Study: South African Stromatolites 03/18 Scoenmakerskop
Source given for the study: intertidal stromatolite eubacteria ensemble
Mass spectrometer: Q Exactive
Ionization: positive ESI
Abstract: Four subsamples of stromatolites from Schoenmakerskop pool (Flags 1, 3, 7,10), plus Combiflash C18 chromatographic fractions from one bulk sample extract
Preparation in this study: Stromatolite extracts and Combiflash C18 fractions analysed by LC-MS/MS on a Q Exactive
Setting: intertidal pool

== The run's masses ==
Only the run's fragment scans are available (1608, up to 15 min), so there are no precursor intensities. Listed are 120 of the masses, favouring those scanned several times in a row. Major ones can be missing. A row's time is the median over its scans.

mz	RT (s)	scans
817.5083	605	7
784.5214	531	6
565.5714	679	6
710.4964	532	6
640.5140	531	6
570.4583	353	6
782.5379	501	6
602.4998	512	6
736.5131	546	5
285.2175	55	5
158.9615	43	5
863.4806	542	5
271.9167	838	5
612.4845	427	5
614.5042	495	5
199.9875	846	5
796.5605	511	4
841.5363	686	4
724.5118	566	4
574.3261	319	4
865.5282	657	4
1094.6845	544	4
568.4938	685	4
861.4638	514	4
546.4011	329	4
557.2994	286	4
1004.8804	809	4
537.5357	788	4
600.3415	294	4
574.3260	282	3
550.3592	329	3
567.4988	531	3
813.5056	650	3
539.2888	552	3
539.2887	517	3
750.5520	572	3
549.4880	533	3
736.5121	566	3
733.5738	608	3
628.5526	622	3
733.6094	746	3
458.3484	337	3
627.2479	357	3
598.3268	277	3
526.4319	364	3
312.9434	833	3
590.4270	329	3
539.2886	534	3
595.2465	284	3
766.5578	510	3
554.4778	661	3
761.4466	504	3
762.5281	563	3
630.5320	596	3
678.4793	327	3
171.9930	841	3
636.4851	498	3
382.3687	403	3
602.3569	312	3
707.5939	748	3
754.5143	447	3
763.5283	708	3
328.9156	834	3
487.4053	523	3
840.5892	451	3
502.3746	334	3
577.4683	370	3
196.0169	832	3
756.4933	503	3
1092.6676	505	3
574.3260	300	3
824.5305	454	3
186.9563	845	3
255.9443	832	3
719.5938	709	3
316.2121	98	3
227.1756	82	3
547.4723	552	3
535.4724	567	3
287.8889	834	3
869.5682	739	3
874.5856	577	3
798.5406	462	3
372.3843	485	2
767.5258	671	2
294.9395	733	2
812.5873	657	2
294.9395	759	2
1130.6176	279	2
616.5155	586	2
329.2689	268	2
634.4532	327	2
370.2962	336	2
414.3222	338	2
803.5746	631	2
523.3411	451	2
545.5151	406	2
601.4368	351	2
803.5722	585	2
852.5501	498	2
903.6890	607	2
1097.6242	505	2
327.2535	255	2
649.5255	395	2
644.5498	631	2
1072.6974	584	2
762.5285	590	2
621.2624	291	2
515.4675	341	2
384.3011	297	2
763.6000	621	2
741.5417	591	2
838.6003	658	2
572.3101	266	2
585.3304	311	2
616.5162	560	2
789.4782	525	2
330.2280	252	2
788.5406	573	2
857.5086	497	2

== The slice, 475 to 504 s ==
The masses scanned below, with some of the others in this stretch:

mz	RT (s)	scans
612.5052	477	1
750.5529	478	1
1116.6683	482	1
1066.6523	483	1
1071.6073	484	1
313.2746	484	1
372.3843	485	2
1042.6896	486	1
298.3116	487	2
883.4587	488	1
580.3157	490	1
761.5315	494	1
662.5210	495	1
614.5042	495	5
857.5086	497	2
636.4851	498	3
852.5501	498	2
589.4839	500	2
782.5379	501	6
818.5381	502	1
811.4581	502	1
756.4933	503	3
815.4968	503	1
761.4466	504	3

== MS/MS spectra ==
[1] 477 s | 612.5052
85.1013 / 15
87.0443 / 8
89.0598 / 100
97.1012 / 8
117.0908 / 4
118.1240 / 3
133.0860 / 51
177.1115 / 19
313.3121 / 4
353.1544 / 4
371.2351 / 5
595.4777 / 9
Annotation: Tentatively CCCCCCCCCCCCCCCCOCCOCCOCCOCCOCCOCCOCCOCCO or a related isomer (C32H66O9, [M+NH4]+). Likely class: Organooxygen compounds.
Peak assignments: m/z 85.1013 C6H13+; m/z 87.0443 C4H7O2+; m/z 97.1012 C7H13+; m/z 595.4777 C32H67O9+ loss of NH3

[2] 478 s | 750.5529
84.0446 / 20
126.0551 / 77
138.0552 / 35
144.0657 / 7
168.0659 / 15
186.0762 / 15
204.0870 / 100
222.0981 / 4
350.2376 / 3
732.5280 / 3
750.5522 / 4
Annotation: Best ion formula, uncertain: C43H76NO9+.
Possible structures for C43H75NO9 [M+H]+ (probability): CC(=O)NC1C(OCC(O)C(O)C(O)CCC(C)C2CCC3(C)C2CCC2(C)C3CCC3C4(C)CCCC(C)(C)C4CCC32C)OC(CO)C(O)C1O, p=20%; not listed, p=80%
Peak assignments: m/z 84.0446 C4H6NO+; m/z 126.0551 C6H8NO2+; m/z 138.0552 C7H8NO2+; m/z 144.0657 C6H10NO3+; m/z 168.0659 C8H10NO3+; m/z 186.0762 C8H12NO4+; m/z 204.0870 C8H14NO5+; m/z 222.0981 C8H16NO6+; m/z 750.5522 C43H76NO9+ precursor

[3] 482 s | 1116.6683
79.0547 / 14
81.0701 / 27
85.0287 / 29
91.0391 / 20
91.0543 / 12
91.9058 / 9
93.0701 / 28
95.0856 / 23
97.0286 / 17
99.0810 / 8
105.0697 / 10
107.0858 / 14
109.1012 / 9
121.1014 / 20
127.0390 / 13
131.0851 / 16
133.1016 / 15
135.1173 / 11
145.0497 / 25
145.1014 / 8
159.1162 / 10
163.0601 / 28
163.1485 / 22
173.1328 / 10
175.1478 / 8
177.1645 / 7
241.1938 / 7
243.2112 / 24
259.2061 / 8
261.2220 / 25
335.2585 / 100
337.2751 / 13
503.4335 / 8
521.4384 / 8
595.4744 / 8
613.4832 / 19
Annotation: By mass alone: 173.1328 C13H17+, 163.1485 C12H19+, 145.1014 C11H13+, 135.1173 C10H15+, 133.1016 C10H13+, 131.0851 C10H11+, 127.0390 C6H7O3+, 121.1014 C9H13+, 109.1012 C8H13+, 107.0858 C8H11+, 105.0697 C8H9+, 99.0810 C6H11O+, 97.0286 C5H5O2+, 95.0856 C7H11+, 93.0701 C7H9+, 91.0543 C7H7+, 91.0391 C3H7O3+, 85.0287 C4H5O2+, 81.0701 C6H9+, 79.0547 C6H7+.

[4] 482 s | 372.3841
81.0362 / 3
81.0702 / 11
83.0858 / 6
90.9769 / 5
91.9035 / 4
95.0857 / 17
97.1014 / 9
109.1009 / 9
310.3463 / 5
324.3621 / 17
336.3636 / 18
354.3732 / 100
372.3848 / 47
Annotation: Likely formula C23H49NO2 ([M+H]+, ion C23H50NO2+).
Peak assignments: m/z 81.0702 C6H9+; m/z 83.0858 C6H11+; m/z 95.0857 C7H11+; m/z 97.1014 C7H13+; m/z 109.1009 C8H13+; m/z 310.3463 C21H44N+ loss of C2H6O2; m/z 324.3621 C22H46N+ loss of CH4O2; m/z 336.3636 C23H46N+ loss of 2 H2O; m/z 354.3732 C23H48NO+ loss of H2O; m/z 372.3848 C23H50NO2+ precursor

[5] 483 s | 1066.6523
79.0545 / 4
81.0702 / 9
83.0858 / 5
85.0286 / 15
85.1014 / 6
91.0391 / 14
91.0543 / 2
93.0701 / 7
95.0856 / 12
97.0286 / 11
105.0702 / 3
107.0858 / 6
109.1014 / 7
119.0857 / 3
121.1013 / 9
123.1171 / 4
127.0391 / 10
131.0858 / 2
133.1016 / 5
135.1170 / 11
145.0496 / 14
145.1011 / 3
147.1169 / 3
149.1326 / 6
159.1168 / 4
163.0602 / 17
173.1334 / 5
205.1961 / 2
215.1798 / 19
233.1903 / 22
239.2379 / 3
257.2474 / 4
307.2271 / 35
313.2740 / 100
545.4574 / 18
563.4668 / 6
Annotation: By mass alone: 149.1326 C11H17+, 135.1170 C10H15+, 133.1016 C10H13+, 127.0391 C6H7O3+, 121.1013 C9H13+, 109.1014 C8H13+, 107.0858 C8H11+, 97.0286 C5H5O2+, 95.0856 C7H11+, 93.0701 C7H9+, 91.0391 C3H7O3+, 85.1014 C6H13+, 85.0286 C4H5O2+, 81.0702 C6H9+.

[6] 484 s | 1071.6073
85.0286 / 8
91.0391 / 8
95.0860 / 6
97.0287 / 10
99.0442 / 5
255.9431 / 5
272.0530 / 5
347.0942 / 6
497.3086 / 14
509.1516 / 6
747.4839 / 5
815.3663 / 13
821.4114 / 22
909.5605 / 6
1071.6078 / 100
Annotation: By mass alone: 99.0442 C5H7O2+, 97.0287 C5H5O2+, 95.0860 C7H11+, 91.0391 C3H7O3+, 85.0286 C4H5O2+.

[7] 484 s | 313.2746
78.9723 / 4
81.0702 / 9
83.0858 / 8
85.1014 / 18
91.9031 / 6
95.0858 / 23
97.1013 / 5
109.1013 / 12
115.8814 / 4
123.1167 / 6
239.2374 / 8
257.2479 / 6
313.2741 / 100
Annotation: Probably MG 16:0, C19H38O4, as [M+H-H2O]+.
Peak assignments: m/z 81.0702 C6H9+; m/z 83.0858 C6H11+; m/z 85.1014 C6H13+; m/z 95.0858 C7H11+; m/z 97.1013 C7H13+; m/z 109.1013 C8H13+; m/z 123.1167 C9H15+; m/z 239.2374 C16H31O+ loss of C3H6O2; m/z 257.2479 C16H33O2+ loss of C3H4O; m/z 313.2741 C19H37O3+ precursor

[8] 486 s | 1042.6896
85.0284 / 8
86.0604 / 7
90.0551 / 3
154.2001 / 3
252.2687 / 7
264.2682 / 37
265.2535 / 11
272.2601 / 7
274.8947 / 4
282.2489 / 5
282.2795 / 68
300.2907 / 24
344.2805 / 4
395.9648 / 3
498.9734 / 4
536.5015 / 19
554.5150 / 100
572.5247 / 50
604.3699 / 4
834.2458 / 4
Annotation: By mass alone: 86.0604 C4H8NO+, 85.0284 C4H5O2+.

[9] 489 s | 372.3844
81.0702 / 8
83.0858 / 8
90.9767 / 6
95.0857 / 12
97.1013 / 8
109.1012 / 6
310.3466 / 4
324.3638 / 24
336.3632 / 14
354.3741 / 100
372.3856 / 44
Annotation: Likely formula C23H49NO2 ([M+H]+, ion C23H50NO2+).
Peak assignments: m/z 81.0702 C6H9+; m/z 83.0858 C6H11+; m/z 95.0857 C7H11+; m/z 97.1013 C7H13+; m/z 109.1012 C8H13+; m/z 324.3638 C22H46N+ loss of CH4O2; m/z 336.3632 C23H46N+ loss of 2 H2O; m/z 354.3741 C23H48NO+ loss of H2O; m/z 372.3856 C23H50NO2+ precursor

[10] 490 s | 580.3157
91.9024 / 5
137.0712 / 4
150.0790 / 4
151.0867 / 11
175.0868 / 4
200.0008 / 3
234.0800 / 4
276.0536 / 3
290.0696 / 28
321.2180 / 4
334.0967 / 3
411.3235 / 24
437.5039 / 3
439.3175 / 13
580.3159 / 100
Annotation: By mass alone: 151.0867 C8H11N2O+, 137.0712 C7H9N2O+.

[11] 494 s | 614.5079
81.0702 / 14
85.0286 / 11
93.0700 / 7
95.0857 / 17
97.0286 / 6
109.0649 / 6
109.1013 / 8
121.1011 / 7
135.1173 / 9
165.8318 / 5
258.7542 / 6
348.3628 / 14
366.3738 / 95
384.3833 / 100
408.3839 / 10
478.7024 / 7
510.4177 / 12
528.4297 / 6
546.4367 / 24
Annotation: By mass alone: 135.1173 C10H15+, 121.1011 C9H13+, 109.1013 C8H13+, 109.0649 C7H9O+, 97.0286 C5H5O2+, 95.0857 C7H11+, 93.0700 C7H9+, 85.0286 C4H5O2+, 81.0702 C6H9+.

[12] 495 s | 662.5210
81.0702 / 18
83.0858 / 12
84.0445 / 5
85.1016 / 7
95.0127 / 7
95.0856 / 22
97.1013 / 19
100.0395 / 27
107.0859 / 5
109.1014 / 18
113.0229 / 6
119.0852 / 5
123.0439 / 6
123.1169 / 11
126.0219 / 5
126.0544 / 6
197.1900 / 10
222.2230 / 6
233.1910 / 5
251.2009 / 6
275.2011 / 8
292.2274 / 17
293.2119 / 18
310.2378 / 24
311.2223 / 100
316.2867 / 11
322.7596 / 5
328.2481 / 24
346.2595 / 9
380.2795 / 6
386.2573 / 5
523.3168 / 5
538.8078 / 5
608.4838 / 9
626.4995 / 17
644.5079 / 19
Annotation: Likely formula C36H71NO9 ([M+H]+, ion C36H72NO9+).
Peak assignments: m/z 81.0702 C6H9+; m/z 83.0858 C6H11+; m/z 84.0445 C4H6NO+; m/z 85.1016 C6H13+; m/z 95.0127 C5H3O2+; m/z 95.0856 C7H11+; m/z 97.1013 C7H13+; m/z 100.0395 C4H6NO2+; m/z 107.0859 C8H11+; m/z 109.1014 C8H13+; m/z 113.0229 C5H5O3+; m/z 119.0852 C9H11+; m/z 123.0439 C7H7O2+; m/z 123.1169 C9H15+; m/z 126.0544 C6H8NO2+; m/z 197.1900 C13H25O+; m/z 222.2230 C15H28N+; m/z 233.1910 C16H25O+; m/z 251.2009 C16H27O2+; m/z 275.2011 C18H27O2+; m/z 292.2274 C18H30NO2+; m/z 293.2119 C18H29O3+; m/z 310.2378 C18H32NO3+; m/z 311.2223 C18H31O4+; m/z 328.2481 C18H34NO4+; m/z 346.2595 C18H36NO5+; m/z 626.4995 C36H68NO7+ loss of 2 H2O; m/z 644.5079 C36H70NO8+ loss of H2O

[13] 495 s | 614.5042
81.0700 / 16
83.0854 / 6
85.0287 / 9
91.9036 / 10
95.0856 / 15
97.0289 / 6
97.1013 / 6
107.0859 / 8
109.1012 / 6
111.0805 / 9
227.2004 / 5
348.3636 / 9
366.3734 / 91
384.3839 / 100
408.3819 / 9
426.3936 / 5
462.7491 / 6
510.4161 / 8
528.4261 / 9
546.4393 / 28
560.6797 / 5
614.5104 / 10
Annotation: By mass alone: 111.0805 C7H11O+, 109.1012 C8H13+, 107.0859 C8H11+, 97.1013 C7H13+, 97.0289 C5H5O2+, 95.0856 C7H11+, 85.0287 C4H5O2+, 83.0854 C6H11+, 81.0700 C6H9+.

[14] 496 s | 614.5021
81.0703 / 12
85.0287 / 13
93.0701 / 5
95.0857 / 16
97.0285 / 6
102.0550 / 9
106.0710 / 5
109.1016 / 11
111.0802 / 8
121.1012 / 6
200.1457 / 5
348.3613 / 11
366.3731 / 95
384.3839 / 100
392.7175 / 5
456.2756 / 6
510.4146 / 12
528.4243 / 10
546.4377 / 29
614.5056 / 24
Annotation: Losses from the precursor: C5H8 to 546.4377. By mass alone: 121.1012 C9H13+, 109.1016 C8H13+, 102.0550 C4H8NO2+, 97.0285 C5H5O2+, 95.0857 C7H11+, 93.0701 C7H9+, 85.0287 C4H5O2+, 81.0703 C6H9+. Formula candidates: C35H68NO7+, score 0.32.

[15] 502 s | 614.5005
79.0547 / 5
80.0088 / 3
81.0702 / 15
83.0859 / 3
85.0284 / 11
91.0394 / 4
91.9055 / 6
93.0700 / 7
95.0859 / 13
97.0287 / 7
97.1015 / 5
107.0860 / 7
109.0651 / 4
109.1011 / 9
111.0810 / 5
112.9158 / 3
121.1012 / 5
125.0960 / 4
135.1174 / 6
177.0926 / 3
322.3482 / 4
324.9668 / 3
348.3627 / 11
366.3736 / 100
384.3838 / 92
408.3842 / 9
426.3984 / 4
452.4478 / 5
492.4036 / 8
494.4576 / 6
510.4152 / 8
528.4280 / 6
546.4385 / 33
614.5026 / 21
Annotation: Losses from the precursor: C5H8 to 546.4385. Formula candidates: C35H68NO7+, score 0.82. Under C35H68NO7+: fragment formulas: 546.4385 C30H60NO7+, 528.4280 C30H58NO6+, 510.4152 C30H56NO5+, 494.4576 C31H60NO3+, 452.4478 C29H58NO2+, 408.3842 C26H50NO2+, 384.3838 C24H50NO2+, 366.3736 C24H48NO+, 348.3627 C24H46N+, 322.3482 C22H44N+, 135.1174 C10H15+, 125.0960 C8H13O+, 121.1012 C9H13+, 111.0810 C7H11O+, 109.1011 C8H13+, 107.0860 C8H11+, 97.1015 C7H13+, 97.0287 C5H5O2+, 95.0859 C7H11+, 93.0700 C7H9+, 85.0284 C4H5O2+, 81.0702 C6H9+, 79.0547 C6H7+.

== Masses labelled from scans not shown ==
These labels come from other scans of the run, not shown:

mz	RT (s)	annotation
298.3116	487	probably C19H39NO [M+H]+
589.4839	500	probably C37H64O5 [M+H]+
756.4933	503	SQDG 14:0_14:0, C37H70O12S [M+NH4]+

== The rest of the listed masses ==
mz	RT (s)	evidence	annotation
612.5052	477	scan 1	tentatively CCCCCCCCCCCCCCCCOCCOCCOCCOCCOCCOCCOCCOCCO or an isomer, C32H66O9 [M+NH4]+, usually a lab contaminant
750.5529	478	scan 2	tentatively C43H76NO9+
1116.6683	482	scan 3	no label
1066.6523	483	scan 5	no label
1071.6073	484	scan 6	no label
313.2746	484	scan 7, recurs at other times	likely MG 16:0, C19H38O4 [M+H-H2O]+ (perhaps background, or a peak's tail)
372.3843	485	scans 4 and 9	probably C23H49NO2 [M+H]+
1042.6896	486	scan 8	no label
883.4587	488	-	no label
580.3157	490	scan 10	no label
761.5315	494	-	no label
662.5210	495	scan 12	probably C36H71NO9 [M+H]+
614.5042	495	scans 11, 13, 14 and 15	no label
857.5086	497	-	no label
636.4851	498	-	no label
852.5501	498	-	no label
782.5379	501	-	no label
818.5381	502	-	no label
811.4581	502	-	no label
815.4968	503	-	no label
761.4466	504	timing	probably [M+Na]+ of the molecule that gives 756.4933 (SQDG 14:0_14:0)

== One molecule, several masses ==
- At 503 s, 2 masses probably come from one molecule, SQDG 14:0_14:0 (C37H70O12S): 756.4933 [M+NH4]+ and 761.4466 [M+Na]+.